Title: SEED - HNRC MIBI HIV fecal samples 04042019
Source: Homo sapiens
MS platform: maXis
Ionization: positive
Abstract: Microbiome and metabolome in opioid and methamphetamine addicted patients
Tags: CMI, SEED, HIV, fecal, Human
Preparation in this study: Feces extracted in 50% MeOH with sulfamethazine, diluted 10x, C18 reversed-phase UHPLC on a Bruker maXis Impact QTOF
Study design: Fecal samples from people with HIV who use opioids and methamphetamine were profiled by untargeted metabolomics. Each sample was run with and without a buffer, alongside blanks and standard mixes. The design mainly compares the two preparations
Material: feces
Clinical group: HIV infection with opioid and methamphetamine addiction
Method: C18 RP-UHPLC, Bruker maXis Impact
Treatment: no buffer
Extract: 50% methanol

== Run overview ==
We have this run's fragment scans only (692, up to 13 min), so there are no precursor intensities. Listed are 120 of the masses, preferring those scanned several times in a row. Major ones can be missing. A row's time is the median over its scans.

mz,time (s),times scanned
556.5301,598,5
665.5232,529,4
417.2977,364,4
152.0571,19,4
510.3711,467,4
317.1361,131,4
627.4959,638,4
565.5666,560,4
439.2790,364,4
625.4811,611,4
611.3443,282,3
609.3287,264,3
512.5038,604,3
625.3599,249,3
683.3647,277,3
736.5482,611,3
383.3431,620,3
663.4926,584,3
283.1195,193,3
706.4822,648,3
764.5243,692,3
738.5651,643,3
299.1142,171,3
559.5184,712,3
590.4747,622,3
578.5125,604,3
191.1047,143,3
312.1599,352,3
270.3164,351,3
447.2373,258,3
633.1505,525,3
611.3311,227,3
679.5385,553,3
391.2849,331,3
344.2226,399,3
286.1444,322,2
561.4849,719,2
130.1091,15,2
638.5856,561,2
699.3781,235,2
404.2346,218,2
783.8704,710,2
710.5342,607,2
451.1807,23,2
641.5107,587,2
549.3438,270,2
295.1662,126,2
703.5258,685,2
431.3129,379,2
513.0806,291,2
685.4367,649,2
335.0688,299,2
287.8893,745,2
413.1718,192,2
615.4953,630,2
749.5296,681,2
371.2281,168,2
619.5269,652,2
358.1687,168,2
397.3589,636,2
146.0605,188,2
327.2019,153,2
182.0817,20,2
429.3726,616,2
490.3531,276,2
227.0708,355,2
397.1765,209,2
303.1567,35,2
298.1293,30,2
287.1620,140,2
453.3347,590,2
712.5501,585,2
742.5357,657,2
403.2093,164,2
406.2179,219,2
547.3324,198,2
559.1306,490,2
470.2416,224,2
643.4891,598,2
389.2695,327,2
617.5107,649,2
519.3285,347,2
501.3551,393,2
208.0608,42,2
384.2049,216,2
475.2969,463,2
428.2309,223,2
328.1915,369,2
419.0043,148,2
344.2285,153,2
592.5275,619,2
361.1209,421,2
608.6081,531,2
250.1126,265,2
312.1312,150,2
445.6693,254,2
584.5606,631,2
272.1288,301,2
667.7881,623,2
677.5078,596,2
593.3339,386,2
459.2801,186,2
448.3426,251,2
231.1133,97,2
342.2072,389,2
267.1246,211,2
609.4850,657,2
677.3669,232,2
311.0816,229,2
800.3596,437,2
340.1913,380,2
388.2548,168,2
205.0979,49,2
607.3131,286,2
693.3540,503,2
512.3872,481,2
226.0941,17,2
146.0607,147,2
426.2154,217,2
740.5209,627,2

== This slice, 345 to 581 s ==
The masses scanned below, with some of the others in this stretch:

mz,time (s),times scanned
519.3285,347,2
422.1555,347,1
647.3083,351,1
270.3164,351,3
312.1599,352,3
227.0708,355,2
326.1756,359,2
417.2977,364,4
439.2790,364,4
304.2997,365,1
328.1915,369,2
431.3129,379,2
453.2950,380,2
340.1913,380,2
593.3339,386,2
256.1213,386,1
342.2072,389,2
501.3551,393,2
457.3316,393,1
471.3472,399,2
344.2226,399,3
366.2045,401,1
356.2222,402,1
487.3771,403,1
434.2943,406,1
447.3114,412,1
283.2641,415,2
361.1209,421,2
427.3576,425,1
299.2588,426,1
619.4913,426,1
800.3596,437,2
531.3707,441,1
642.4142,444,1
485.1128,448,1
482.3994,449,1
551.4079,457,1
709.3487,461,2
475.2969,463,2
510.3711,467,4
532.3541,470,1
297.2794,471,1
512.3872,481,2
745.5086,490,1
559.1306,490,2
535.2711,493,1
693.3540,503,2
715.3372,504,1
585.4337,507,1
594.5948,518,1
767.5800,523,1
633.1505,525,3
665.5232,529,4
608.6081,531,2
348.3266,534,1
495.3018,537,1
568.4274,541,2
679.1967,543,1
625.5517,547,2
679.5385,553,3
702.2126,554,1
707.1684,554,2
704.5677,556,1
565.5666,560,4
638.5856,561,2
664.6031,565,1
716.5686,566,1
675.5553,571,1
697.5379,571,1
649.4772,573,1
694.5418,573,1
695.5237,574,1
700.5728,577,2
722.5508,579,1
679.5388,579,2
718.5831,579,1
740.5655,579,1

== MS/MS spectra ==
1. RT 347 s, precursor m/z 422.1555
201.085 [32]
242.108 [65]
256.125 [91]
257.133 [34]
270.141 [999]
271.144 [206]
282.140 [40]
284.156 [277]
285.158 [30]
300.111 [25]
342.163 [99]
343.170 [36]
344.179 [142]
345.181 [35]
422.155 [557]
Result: Tentatively CC(C)c1nc(N(C)S(C)(=O)=O)nc(-c2ccc(F)cc2)c1C=CC1OCCO1 or a related isomer (C20H24FN3O4S, [M+H]+). Estimated probability 0.52.
Peak assignments:
422.155 C20H25FN3O4S+ (precursor)
344.179 C19H23FN3O2+ loss of CH2O2S
284.156 C17H19FN3+
282.140 C17H17FN3+
270.141 C16H17FN3+
256.125 C15H15FN3+

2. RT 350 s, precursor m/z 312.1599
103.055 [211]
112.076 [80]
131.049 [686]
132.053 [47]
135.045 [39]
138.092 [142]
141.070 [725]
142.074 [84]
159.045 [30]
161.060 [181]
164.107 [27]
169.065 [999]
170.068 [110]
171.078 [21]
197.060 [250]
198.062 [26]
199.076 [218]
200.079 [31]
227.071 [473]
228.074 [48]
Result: [M+H]+ of C19H21NO3, probably Piperettine, O=C(C=CC=CC=Cc1ccc2c(c1)OCO2)N1CCCCC1. Estimated probability 0.71. Class: Benzodioxoles.
Peak assignments:
227.071 C14H11O3+ (piece *C(=O)C=CC=CC=Cc1ccc2c(c1)OCO2)
199.076 C13H11O2+ (piece *C=CC=CC=Cc1ccc2c(c1)OCO2)
197.060 C13H9O2+
169.065 C12H9O+
161.060 C10H9O2+
141.070 C11H9+
138.092 C8H12NO+ (piece *C=CC(=O)N1CCCCC1)
131.049 C9H7O+
112.076 C6H10NO+ (piece *C(=O)N1CCCCC1)
103.055 C8H7+
Possible structures for C19H21NO3 [M+H]+ (probability):
Piperettine, O=C(C=CC=CC=Cc1ccc2c(c1)OCO2)N1CCCCC1, p=71%
none of these, p=29%

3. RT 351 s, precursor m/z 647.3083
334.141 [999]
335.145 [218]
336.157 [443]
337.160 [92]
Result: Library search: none. Formula candidates: C34H47O12+ 0.51. Top candidate: [M+H]+ of C34H46O12.

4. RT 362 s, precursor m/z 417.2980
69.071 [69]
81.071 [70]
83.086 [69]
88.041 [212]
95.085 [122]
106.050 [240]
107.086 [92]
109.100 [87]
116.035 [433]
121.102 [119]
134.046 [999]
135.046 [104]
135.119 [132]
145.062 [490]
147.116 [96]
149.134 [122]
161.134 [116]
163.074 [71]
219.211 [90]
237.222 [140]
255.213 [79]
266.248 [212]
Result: Likely formula C21H40N2O6 ([M+H]+, ion C21H41N2O6+). Estimated probability 0.88. Class: Carboxylic acids and derivatives. A better scan would help confirm this.
Peak assignments:
266.248 C17H32NO+
255.213 C19H27+
237.222 C16H29O+
219.211 C16H27+
147.116 C11H15+
145.062 C5H9N2O3+
134.046 C4H8NO4+
121.102 C9H13+
116.035 C4H6NO3+
107.086 C8H11+
106.050 C3H8NO3+
95.085 C7H11+
83.086 C6H11+
69.071 C5H9+
Possible structures for C21H40N2O6 [M+H]+ (probability):
CCCCCCCCCCCCCC(O)CC(=O)NCC(=O)NC(CO)C(=O)O (in silico), p=12%
CC(C)CCCCCCCCCCC(O)CC(=O)NCC(=O)NC(CO)C(=O)O (in silico), p=5%
none of these, p=83%

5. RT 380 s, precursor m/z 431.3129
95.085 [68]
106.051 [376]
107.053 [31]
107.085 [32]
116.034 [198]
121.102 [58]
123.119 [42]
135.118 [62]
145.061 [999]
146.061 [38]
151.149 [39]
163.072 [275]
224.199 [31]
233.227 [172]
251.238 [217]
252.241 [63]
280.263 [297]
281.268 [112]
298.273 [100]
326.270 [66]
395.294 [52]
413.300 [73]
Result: Tentatively N-3-hydroxy-13-methyl-hexadecanoyl glycyl-serine, CC(C)CCCCCCCCCCCC(O)CC(=O)NCC(=O)NC(CO)C(=O)O or a related isomer (C22H42N2O6, [M+H]+). Estimated probability 0.64. Class: Carboxylic acids and derivatives.
Peak assignments:
413.300 C22H41N2O5+ loss of H2O
395.294 C22H39N2O4+ loss of 2 H2O
326.270 C19H36NO3+
280.263 C18H34NO+
251.238 C17H31O+
233.227 C17H29+
163.072 C5H11N2O4+
145.061 C5H9N2O3+
121.102 C9H13+
116.034 C4H6NO3+
106.051 C3H8NO3+
95.085 C7H11+

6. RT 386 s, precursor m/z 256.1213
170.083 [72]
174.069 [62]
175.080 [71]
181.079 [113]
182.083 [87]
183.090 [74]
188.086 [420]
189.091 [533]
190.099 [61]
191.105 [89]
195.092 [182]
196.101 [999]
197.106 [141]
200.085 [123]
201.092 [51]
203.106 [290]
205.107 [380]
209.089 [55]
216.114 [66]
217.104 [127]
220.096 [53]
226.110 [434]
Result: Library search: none. No formula scored well. Mass differences fit CH2O to 226.110, C2H4O2 to 196.101.

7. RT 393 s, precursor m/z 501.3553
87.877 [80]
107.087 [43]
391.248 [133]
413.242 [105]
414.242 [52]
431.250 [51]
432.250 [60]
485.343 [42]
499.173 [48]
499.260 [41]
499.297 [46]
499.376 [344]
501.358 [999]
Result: Ion formula probably C29H50NaO5+. This ion alone may not settle the call.

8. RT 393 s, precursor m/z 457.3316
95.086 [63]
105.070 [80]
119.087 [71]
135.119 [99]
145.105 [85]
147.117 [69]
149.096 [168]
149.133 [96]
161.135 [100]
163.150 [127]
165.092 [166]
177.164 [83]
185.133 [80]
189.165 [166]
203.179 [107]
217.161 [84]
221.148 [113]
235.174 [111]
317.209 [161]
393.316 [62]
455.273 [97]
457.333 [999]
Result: Likely formula C29H44O4 ([M+H]+, ion C29H45O4+).

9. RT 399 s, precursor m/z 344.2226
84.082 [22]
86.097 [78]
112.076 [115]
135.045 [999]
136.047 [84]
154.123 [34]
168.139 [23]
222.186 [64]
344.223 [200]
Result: Putatively Piperolein B (C21H29NO3, [M+H]+): O=C(CCCCCCC=Cc1ccc2c(c1)OCO2)N1CCCCC1. Belongs to Organoheterocyclic compounds / Benzodioxoles.
Peak assignments:
344.223 C21H30NO3+ (precursor)
222.186 C14H24NO+ (piece *C=CCCCCCCC(=O)N1CCCCC1)
154.123 C9H16NO+ (piece *CCCC(=O)N1CCCCC1)
135.045 C8H7O2+
112.076 C6H10NO+ (piece *C(=O)N1CCCCC1)
86.097 C5H12N+ (piece *N1CCCCC1)
84.082 C5H10N+ tetrahydropyridinium (piperidine type)

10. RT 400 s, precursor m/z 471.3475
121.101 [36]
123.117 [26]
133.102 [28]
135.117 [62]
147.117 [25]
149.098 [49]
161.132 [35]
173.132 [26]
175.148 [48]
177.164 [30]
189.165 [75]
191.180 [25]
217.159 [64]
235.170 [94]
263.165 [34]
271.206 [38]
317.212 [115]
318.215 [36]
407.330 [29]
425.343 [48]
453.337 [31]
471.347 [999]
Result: [M+H]+ of C30H46O4, probably enoxolone, CC1(C(=O)O)CCC2(C)CCC3(C)C(=CC(=O)C4C5(C)CCC(O)C(C)(C)C5CCC43C)C2C1. Estimated probability 0.85.
Peak assignments:
471.347 C30H47O4+ (precursor)
453.337 C30H45O3+ loss of H2O
425.343 C29H45O2+ loss of CH2O2
407.330 C29H43O+ loss of CH2O2 + H2O
317.212 C20H29O3+
271.206 C19H27O+
263.165 C16H23O3+
235.170 C15H23O2+
217.159 C15H21O+
191.180 C14H23+
189.165 C14H21+
177.164 C13H21+
175.148 C13H19+
173.132 C13H17+
161.132 C12H17+
147.117 C11H15+
135.117 C10H15+
133.102 C10H13+
123.117 C9H15+
121.101 C9H13+
Possible structures for C30H46O4 [M+H]+ (probability):
enoxolone, CC1(C(=O)O)CCC2(C)CCC3(C)C(=CC(=O)C4C5(C)CCC(O)C(C)(C)C5CCC43C)C2C1, p=85%
none of these, p=15%

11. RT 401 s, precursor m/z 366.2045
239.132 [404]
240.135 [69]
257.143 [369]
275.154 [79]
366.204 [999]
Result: Elutes with scan 9, and the two masses fit one molecule, C21H29NO3, as [M+H]+ there and [M+Na]+ here. [M+Na]+ of C21H29NO3; best candidate, uncertain: Piperolein B, O=C(CCCCCCC=Cc1ccc2c(c1)OCO2)N1CCCCC1. Estimated probability 0.54. Class: Benzodioxoles. This ion alone may not settle the call.
Peak assignments:
366.204 C21H29NNaO3+ (precursor)
275.154 C16H21NO3+•
257.143 C16H19NO2+•
239.132 C16H17NO+•

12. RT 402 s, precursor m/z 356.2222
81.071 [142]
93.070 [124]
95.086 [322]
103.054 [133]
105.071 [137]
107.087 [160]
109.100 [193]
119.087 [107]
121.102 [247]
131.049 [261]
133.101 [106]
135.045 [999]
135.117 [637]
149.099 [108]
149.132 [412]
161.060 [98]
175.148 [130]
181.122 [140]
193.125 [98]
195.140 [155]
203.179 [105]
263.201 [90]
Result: Ion formula probably C22H30NO3+. Estimated probability 0.88.
Peak assignments:
263.201 C17H27O2+ loss of C5H3NO
181.122 C11H17O2+
175.148 C13H19+
161.060 C10H9O2+
135.117 C10H15+
135.045 C8H7O2+
133.101 C10H13+
131.049 C9H7O+
121.102 C9H13+
105.071 C8H9+
103.054 C8H7+
95.086 C7H11+
93.070 C7H9+
81.071 C6H9+

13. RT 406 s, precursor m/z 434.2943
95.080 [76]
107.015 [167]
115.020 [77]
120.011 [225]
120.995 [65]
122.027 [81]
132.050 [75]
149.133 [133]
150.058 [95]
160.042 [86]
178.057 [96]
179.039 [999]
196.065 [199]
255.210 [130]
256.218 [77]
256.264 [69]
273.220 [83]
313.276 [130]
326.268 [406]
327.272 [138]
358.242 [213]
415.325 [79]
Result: Composition C22H44NO5S+; not identified further. Estimated probability 0.99. Class: Carboxylic acids and derivatives.
Peak assignments:
358.242 C19H36NO3S+ loss of C3H8O2
326.268 C19H36NO3+
313.276 C19H37O3+
256.264 C16H34NO+
255.210 C19H27+
196.065 C6H14NO4S+
160.042 C6H10NO2S+
150.058 C5H12NO2S+
149.133 C11H17+
122.027 C3H8NO2S+
120.995 C3H5O3S+
120.011 C3H6NO2S+

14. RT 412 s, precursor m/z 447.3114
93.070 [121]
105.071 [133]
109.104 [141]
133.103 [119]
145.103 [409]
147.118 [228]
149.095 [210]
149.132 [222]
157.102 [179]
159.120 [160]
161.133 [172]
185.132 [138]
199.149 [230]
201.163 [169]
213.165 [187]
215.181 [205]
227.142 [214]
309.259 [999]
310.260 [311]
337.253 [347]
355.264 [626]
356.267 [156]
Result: Likely formula C27H42O5 ([M+H]+, ion C27H43O5+). Estimated probability 0.76. Class: Steroids and steroid derivatives.
Peak assignments:
355.264 C24H35O2+ loss of C3H8O3
337.253 C24H33O+
309.259 C23H33+
215.181 C16H23+
213.165 C16H21+
201.163 C15H21+
199.149 C15H19+
161.133 C12H17+
157.102 C12H13+
149.132 C11H17+
147.118 C11H15+
105.071 C8H9+
93.070 C7H9+
Possible structures for C27H42O5 [M+H]+ (probability):
COC(=O)CCC(C)C1CCC2C3CCC4CC(OC(C)=O)CCC4(C)C3CC(=O)C12C, p=10%
CCC(=O)OC1CCC2(C)C(CCC3C2CC(=O)C2(C)C(C(C)CCC(=O)O)CCC32)C1 (in silico), p=3%
none of these, p=87%

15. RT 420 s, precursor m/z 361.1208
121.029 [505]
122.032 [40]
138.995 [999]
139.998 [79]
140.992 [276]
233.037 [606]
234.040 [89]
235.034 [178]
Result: [M+H]+ of C20H21ClO4, probably Fenofibrate, CC(C)OC(=O)C(C)(C)Oc1ccc(C(=O)c2ccc(Cl)cc2)cc1. Estimated probability 0.86. Class: Benzene and substituted derivatives.
Peak assignments:
233.037 C13H10ClO2+ (piece *Oc1ccc(C(=O)c2ccc(Cl)cc2)cc1)
138.995 C7H4ClO+ (piece *C(=O)c1ccc(Cl)cc1)
121.029 C7H5O2+
Possible structures for C20H21ClO4 [M+H]+ (probability):
Fenofibrate, CC(C)OC(=O)C(C)(C)Oc1ccc(C(=O)c2ccc(Cl)cc2)cc1, p=86%
propyl 2-[4-(4-chlorobenzoyl)phenoxy]-2-methylpropanoate, CCCOC(=O)C(C)(C)Oc1ccc(C(=O)c2ccc(Cl)cc2)cc1, p=6%
none of these, p=8%

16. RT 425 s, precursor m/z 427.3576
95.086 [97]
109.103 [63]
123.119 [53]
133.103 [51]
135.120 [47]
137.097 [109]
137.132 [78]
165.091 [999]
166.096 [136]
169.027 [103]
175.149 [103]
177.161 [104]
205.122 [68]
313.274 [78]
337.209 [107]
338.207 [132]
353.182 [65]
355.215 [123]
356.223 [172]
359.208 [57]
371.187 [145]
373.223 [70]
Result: Ion formula probably C29H47O2+. Estimated probability 0.59.
Peak assignments:
205.122 C13H17O2+
175.149 C13H19+
165.091 C10H13O2+
137.097 C9H13O+
133.103 C10H13+
95.086 C7H11+
Possible structures for C29H46O2 [M+H]+ (probability):
CC(C)=CCCC(C)=CCCC(C)CCCC1(C)CCc2c(C)c(O)c(C)c(C)c2O1, p=44%
CC(C)=CCCC(C)=CCCC(C)=CCCC(C)CCc1c(C)c(O)c(C)c(C)c1O, p=4%
none of these, p=52%

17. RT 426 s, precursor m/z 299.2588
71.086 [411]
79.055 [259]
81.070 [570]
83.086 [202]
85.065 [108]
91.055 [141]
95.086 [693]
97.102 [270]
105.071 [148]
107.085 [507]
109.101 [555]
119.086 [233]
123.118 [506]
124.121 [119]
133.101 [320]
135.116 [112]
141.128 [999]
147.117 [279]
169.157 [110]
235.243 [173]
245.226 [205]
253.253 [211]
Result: [M+H]+ of C18H34O3; best candidate, uncertain: 10-Oxooctadecanoic acid, CCCCCCCCC(=O)CCCCCCCCC(=O)O. Estimated probability 0.65. Class: Fatty Acyls.
Peak assignments:
253.253 C17H33O+ loss of CH2O2
245.226 C18H29+ loss of 3 H2O
235.243 C17H31+ loss of CH2O2 + H2O
147.117 C11H15+
141.128 C9H17O+
133.101 C10H13+
123.118 C9H15+
119.086 C9H11+
109.101 C8H13+
107.085 C8H11+
105.071 C8H9+
97.102 C7H13+
95.086 C7H11+
91.055 C7H7+
85.065 C5H9O+
83.086 C6H11+
81.070 C6H9+
79.055 C6H7+
71.086 C5H11+
Possible structures for C18H34O3 [M+H]+ (probability):
10-Oxooctadecanoic acid, CCCCCCCCC(=O)CCCCCCCCC(=O)O, p=65%
none of these, p=35%

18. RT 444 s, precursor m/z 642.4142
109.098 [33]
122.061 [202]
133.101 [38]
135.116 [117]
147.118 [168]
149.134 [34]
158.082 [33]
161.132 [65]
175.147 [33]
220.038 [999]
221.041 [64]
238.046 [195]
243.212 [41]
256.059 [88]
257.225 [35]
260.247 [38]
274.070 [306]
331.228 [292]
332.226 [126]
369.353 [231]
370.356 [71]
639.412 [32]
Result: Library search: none. No formula scored well. Fragments with one fitting formula: 161.132 C12H17+, 147.118 C11H15+.

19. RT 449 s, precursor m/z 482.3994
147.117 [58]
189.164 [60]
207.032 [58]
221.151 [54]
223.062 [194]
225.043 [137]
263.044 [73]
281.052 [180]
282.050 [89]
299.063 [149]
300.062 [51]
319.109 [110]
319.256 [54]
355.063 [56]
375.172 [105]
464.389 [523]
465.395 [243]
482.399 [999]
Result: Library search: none. No formula scored well. Mass differences fit H2O to 464.389. Fragments with one fitting formula: 147.117 C11H15+.

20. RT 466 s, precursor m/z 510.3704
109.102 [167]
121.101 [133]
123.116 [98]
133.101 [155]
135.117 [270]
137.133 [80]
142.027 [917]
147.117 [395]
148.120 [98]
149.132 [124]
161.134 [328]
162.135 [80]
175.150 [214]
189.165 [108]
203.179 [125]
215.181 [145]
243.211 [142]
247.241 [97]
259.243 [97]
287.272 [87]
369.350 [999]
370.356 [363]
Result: [M+H]+ of C29H52NO4P; best candidate, uncertain: CC(C)CCCC(C)C1CCC2C3CC=C4CC(OP(=O)(O)OCCN)CCC4(C)C3CCC12C. Estimated probability 0.57. Class: Steroids and steroid derivatives.
Peak assignments:
259.243 C19H31+
247.241 C18H31+
243.211 C18H27+
215.181 C16H23+
203.179 C15H23+
189.165 C14H21+
161.134 C12H17+
147.117 C11H15+
142.027 C2H9NO4P+
137.133 C10H17+
135.117 C10H15+
133.101 C10H13+
121.101 C9H13+
109.102 C8H13+
Possible structures for C29H52NO4P [M+H]+ (probability):
CC(C)CCCC(C)C1CCC2C3CC=C4CC(OP(=O)(O)OCCN)CCC4(C)C3CCC12C, p=57%
CC(C)CCCC(C)C1CCC2C3CC=C4CC(NCCOP(=O)(O)O)CCC4(C)C3CCC12C (in silico), p=4%
none of these, p=39%

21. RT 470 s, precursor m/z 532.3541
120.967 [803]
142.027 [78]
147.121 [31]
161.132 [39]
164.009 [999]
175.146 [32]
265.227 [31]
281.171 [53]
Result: Elutes with scan 20, and together they fit one molecule, C29H52NO4P, as [M+H]+ there and [M+Na]+ here. Tentatively CC(C)CCCC(C)C1CCC2C3CC=C4CC(OP(=O)(O)OCCN)CCC4(C)C3CCC12C or a related isomer (C29H52NO4P, [M+Na]+). Estimated probability 0.65. Class: Steroids and steroid derivatives.
Peak assignments:
164.009 C2H8NNaO4P+
Possible structures for C29H52NO4P [M+Na]+ (probability):
CC(C)CCCC(C)C1CCC2C3CC=C4CC(OP(=O)(O)OCCN)CCC4(C)C3CCC12C, p=25%
none of these, p=75%

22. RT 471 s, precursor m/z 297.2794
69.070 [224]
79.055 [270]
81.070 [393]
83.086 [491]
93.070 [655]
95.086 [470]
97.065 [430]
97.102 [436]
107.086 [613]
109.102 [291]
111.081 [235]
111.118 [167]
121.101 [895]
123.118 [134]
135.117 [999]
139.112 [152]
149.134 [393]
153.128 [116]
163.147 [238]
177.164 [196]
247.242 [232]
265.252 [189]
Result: Likely formula C19H36O2 ([M+H]+, ion C19H37O2+). Estimated probability 0.83. Class: Fatty Acyls.
Peak assignments:
265.252 C18H33O+ loss of CH4O
247.242 C18H31+
153.128 C10H17O+
149.134 C11H17+
139.112 C9H15O+
135.117 C10H15+
123.118 C9H15+
121.101 C9H13+
111.118 C8H15+
111.081 C7H11O+
109.102 C8H13+
107.086 C8H11+
97.102 C7H13+
97.065 C6H9O+
95.086 C7H11+
93.070 C7H9+
83.086 C6H11+
81.070 C6H9+
79.055 C6H7+
69.070 C5H9+

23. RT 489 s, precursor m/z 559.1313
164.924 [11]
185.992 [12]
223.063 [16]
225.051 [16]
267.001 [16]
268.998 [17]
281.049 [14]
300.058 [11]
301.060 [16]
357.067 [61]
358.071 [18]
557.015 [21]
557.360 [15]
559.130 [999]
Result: Likely siloxane background ion. A better scan would help confirm this. Estimated probability 0.93.

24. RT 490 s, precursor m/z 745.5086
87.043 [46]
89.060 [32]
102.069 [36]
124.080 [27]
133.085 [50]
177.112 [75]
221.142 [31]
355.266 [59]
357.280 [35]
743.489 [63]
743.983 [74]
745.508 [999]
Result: Ion formula probably C40H73O12+. A better scan would help confirm this.

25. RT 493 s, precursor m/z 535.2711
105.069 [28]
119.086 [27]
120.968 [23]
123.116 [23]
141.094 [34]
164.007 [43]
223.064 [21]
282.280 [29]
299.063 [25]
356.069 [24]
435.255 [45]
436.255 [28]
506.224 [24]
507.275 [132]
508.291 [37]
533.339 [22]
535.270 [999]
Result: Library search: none. No formula scored well. Mass differences fit CO to 507.275. Fragments with one fitting formula: 123.116 C9H15+, 119.086 C9H11+, 105.069 C8H9+.

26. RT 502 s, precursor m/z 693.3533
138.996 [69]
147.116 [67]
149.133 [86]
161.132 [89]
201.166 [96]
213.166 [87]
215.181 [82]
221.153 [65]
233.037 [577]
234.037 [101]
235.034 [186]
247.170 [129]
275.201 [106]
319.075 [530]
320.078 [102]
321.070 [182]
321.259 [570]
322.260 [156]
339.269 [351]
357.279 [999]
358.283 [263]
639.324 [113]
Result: Likely formula C41H53ClO7 ([M+H]+, ion C41H54ClO7+). Estimated probability 0.86.
Peak assignments:
639.324 C41H48ClO4+ loss of 3 H2O
357.279 C24H37O2+
339.269 C24H35O+
321.259 C24H33+
275.201 C18H27O2+
247.170 C16H23O2+
233.037 C13H10ClO2+
215.181 C16H23+
149.133 C11H17+
138.996 C7H4ClO+
Possible structures for C41H53ClO7 [M+H]+ (probability):
CC(CCC(=O)O)C1CCC2C3C(O)CC4CC(OC(=O)C(C)(C)Oc5ccc(C(=O)c6ccc(Cl)cc6)cc5)CCC4(C)C3CCC12C (in silico), p=19%
none of these, p=81%

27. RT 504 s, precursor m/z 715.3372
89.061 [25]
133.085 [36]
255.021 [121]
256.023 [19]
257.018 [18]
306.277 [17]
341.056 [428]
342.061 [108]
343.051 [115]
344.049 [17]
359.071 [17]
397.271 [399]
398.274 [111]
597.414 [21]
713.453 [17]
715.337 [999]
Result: Elutes with scan 26, and together they fit one molecule, C41H53ClO7, as [M+H]+ there and [M+Na]+ here. The ion is then C41H53ClNaO7+.
Peak assignments:
715.337 C41H53ClNaO7+ (precursor)
343.051 C20H13ClNaO2+
341.056 C17H15ClNaO4+

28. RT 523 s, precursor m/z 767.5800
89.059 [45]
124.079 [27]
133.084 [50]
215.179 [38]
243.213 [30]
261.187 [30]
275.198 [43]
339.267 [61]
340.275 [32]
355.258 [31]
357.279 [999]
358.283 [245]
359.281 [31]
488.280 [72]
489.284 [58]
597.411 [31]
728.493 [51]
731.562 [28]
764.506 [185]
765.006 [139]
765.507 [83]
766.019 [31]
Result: Likely formula C48H78O7 ([M+H]+, ion C48H79O7+). Estimated probability 0.77. Class: Steroids and steroid derivatives. A better scan would help confirm this.
Peak assignments:
489.284 C28H41O7+
357.279 C24H37O2+
339.267 C24H35O+
Possible structures for C48H78O7 [M+H]+ (probability):
CC(CCC(=O)OC1CCC2(C)C(C1)CC(O)C1C2CCC2(C)C(C(C)CCC(=O)O)CCC12)C1CCC2C3C(O)CC4CC(O)CCC4(C)C3CCC12C, p=10%
CC(CCC(=O)OC1CCC2(C)C(CCC3C2CC(O)C2(C)C(C(C)CCC(=O)O)CCC32)C1)C1CCC2C3CCC4CC(O)CCC4(C)C3CC(O)C12C, p=7%
CC(CCC(=O)O)C1CCC2C3C(O)CC4CC(OC(=O)CCC(C)C5CCC6C7CCC8CC(O)CCC8(C)C7CC(O)C56C)CCC4(C)C3CCC12C, p=3%
CC(CCC(=O)OC1CCC2(C)C(C1)CC(O)C1C2CCC2(C)C(C(C)CCC(=O)O)CCC12)C1CCC2C3CC(O)C4CC(O)CCC4(C)C3CCC12C, p=3%
CC(CCC(=O)OC1CC2CC(O)CCC2(C)C2CCC3(C)C(C(C)CCC(=O)O)CCC3C12)C1CCC2C3C(O)CC4CC(O)CCC4(C)C3CCC12C, p=3%
none of these, p=74%

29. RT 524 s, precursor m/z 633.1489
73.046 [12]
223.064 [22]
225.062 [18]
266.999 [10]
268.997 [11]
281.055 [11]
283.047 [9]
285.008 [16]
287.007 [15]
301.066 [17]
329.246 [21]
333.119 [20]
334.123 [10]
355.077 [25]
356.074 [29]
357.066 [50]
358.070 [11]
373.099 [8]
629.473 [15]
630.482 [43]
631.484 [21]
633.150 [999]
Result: Likely siloxane background ion. A better scan would help confirm this. Estimated probability 0.91.

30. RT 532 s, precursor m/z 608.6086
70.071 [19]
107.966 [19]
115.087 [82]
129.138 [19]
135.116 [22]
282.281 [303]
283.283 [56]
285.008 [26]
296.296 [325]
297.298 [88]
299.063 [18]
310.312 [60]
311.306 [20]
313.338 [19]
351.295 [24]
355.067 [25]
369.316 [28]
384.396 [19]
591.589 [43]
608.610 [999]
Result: Ion formula probably C38H78N3O2+. Estimated probability 0.84.
Peak assignments:
608.610 C38H78N3O2+ (precursor)
384.396 C23H50N3O+
311.306 C19H39N2O+
310.312 C20H40NO+
296.296 C19H38NO+
282.281 C18H36NO+
129.138 C7H17N2+
115.087 C5H11N2O+

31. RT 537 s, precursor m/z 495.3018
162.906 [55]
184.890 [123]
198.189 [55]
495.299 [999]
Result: Ion formula probably C33H39N2O2+.

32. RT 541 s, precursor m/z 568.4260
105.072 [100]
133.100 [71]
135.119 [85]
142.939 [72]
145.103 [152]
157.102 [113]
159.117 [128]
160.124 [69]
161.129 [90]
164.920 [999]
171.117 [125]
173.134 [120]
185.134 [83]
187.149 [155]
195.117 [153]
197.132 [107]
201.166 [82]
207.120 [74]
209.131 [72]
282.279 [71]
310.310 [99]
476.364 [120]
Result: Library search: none. No formula scored well. Fragments with one fitting formula: 173.134 C13H17+, 171.117 C13H15+, 159.117 C12H15+, 157.102 C12H13+.

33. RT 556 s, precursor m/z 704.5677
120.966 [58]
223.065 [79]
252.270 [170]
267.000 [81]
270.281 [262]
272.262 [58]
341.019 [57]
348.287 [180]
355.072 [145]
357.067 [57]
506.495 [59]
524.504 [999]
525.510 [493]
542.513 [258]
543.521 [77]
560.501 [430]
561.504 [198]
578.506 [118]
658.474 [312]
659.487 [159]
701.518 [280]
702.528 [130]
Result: Likely formula C39H77NO9 ([M+H]+, ion C39H78NO9+). Estimated probability 0.84.
Peak assignments:
524.504 C33H66NO3+
506.495 C33H64NO2+
270.281 C17H36NO+
252.270 C17H34N+

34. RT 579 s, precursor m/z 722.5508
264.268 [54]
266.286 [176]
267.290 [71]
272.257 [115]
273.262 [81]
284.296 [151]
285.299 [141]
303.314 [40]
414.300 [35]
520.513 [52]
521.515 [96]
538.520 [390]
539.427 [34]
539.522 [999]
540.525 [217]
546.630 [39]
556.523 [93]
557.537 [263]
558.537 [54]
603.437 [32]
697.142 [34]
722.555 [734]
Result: Tentatively the lipid HexCer 34:1;O2 (C40H77NO8, [M+Na]+). This ion alone may not settle the call. Estimated probability 0.55.
Peak assignments:
722.555 C40H77NNaO8+ (precursor)
539.522 C38H67O+
538.520 C34H68NO3+
520.513 C34H66NO2+
284.296 C18H38NO+
266.286 C18H36N+
264.268 C16H35NNa+

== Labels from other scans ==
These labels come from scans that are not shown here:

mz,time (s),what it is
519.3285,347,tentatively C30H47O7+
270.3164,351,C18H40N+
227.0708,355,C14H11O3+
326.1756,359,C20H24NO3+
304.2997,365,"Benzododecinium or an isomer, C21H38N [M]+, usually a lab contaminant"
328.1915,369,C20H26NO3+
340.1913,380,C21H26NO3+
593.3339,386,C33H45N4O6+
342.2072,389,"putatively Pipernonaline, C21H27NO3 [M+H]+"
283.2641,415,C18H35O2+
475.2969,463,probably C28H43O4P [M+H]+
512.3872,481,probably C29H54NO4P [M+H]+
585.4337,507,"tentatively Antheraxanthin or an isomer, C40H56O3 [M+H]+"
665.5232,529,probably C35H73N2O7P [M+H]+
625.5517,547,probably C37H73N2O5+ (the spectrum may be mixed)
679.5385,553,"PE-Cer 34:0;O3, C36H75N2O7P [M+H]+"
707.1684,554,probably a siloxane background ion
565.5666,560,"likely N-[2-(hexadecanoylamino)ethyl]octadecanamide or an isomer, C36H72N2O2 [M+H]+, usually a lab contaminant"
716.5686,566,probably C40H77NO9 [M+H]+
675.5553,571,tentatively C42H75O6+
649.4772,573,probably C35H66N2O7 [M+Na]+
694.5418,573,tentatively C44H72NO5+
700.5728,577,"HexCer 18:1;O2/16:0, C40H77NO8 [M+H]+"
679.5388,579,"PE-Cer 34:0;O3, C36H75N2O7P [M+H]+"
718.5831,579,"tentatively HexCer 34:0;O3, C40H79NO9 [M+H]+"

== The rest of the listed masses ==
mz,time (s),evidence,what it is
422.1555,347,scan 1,"tentatively CC(C)c1nc(N(C)S(C)(=O)=O)nc(-c2ccc(F)cc2)c1C=CC1OCCO1 or an isomer, C20H24FN3O4S [M+H]+"
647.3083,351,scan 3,unknown
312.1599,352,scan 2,"likely Piperettine, C19H21NO3 [M+H]+"
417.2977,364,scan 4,probably C21H40N2O6 [M+H]+
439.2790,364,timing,probably [M+Na]+ of the molecule that gives 417.2977 (C21H40N2O6)
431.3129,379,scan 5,"tentatively N-3-hydroxy-13-methyl-hexadecanoyl glycyl-serine or an isomer, C22H42N2O6 [M+H]+"
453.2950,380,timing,probably [M+Na]+ of the molecule that gives 431.3129 (C22H42N2O6)
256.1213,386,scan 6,unknown
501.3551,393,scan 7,tentatively C29H50NaO5+
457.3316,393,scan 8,probably C29H44O4 [M+H]+
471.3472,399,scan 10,"likely enoxolone, C30H46O4 [M+H]+"
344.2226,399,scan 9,"putatively Piperolein B, C21H29NO3 [M+H]+"
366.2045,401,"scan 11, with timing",probably [M+Na]+ of the molecule that gives 344.2226 (putatively Piperolein B)
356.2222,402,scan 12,tentatively C22H30NO3+
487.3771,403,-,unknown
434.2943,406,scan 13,C22H44NO5S+
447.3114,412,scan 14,probably C27H42O5 [M+H]+
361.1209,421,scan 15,"likely Fenofibrate, C20H21ClO4 [M+H]+"
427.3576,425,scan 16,tentatively C29H47O2+
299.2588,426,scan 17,"tentatively 10-Oxooctadecanoic acid, C18H34O3 [M+H]+"
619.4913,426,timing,probably [2M+Na]+ of the molecule that gives 299.2588 (tentatively 10-Oxooctadecanoic acid)
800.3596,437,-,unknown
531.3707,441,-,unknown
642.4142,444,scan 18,unknown
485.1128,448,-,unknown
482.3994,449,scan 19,unknown
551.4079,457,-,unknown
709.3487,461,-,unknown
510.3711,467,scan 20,"tentatively CC(C)CCCC(C)C1CCC2C3CC=C4CC(OP(=O)(O)OCCN)CCC4(C)C3CCC12C, C29H52NO4P [M+H]+"
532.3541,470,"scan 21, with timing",probably [M+Na]+ of the molecule that gives 510.3711 (C29H52NO4P)
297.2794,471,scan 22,probably C19H36O2 [M+H]+
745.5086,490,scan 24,tentatively C40H73O12+
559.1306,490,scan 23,probably a siloxane background ion
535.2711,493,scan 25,unknown
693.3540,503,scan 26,probably C41H53ClO7 [M+H]+
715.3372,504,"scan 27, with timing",probably [M+Na]+ of the molecule that gives 693.3540 (C41H53ClO7)
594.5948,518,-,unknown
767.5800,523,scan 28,probably C48H78O7 [M+H]+
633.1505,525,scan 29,probably a siloxane background ion
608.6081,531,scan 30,tentatively C38H78N3O2+
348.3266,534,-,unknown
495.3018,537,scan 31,tentatively C33H39N2O2+
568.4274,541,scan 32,unknown
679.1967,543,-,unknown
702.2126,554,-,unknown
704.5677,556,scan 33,probably C39H77NO9 [M+H]+
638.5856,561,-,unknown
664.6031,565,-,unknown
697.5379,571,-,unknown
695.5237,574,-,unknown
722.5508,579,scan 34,"tentatively HexCer 34:1;O2, C40H77NO8 [M+Na]+"
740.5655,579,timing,probably [M+Na]+ of the molecule that gives 718.5831 (tentatively HexCer 34:0;O3)

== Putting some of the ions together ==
- At 364 s, 2 masses probably come from one molecule, C21H40N2O6: 417.2977 [M+H]+ and 439.2790 [M+Na]+.
- At 379 s, 2 masses probably come from one molecule, tentatively N-3-hydroxy-13-methyl-hexadecanoyl glycyl-serine or an isomer (C22H42N2O6): 431.3129 [M+H]+ and 453.2950 [M+Na]+.
- At 399 s, 2 masses probably come from one molecule, putatively Piperolein B (C21H29NO3): 344.2226 [M+H]+ and 366.2045 [M+Na]+.
- At 426 s, 2 masses probably come from one molecule, tentatively 10-Oxooctadecanoic acid (C18H34O3): 299.2588 [M+H]+ and 619.4913 [2M+Na]+.
- At 467 s, 2 masses probably come from one molecule, tentatively CC(C)CCCC(C)C1CCC2C3CC=C4CC(OP(=O)(O)OCCN)CCC4(C)C3CCC12C (C29H52NO4P): 510.3711 [M+H]+ and 532.3541 [M+Na]+.
- At 503 s, 2 masses probably come from one molecule, C41H53ClO7: 693.3540 [M+H]+ and 715.3372 [M+Na]+.
- At 579 s, 2 masses probably come from one molecule, tentatively HexCer 34:0;O3 (C40H79NO9): 718.5831 [M+H]+ and 740.5655 [M+Na]+.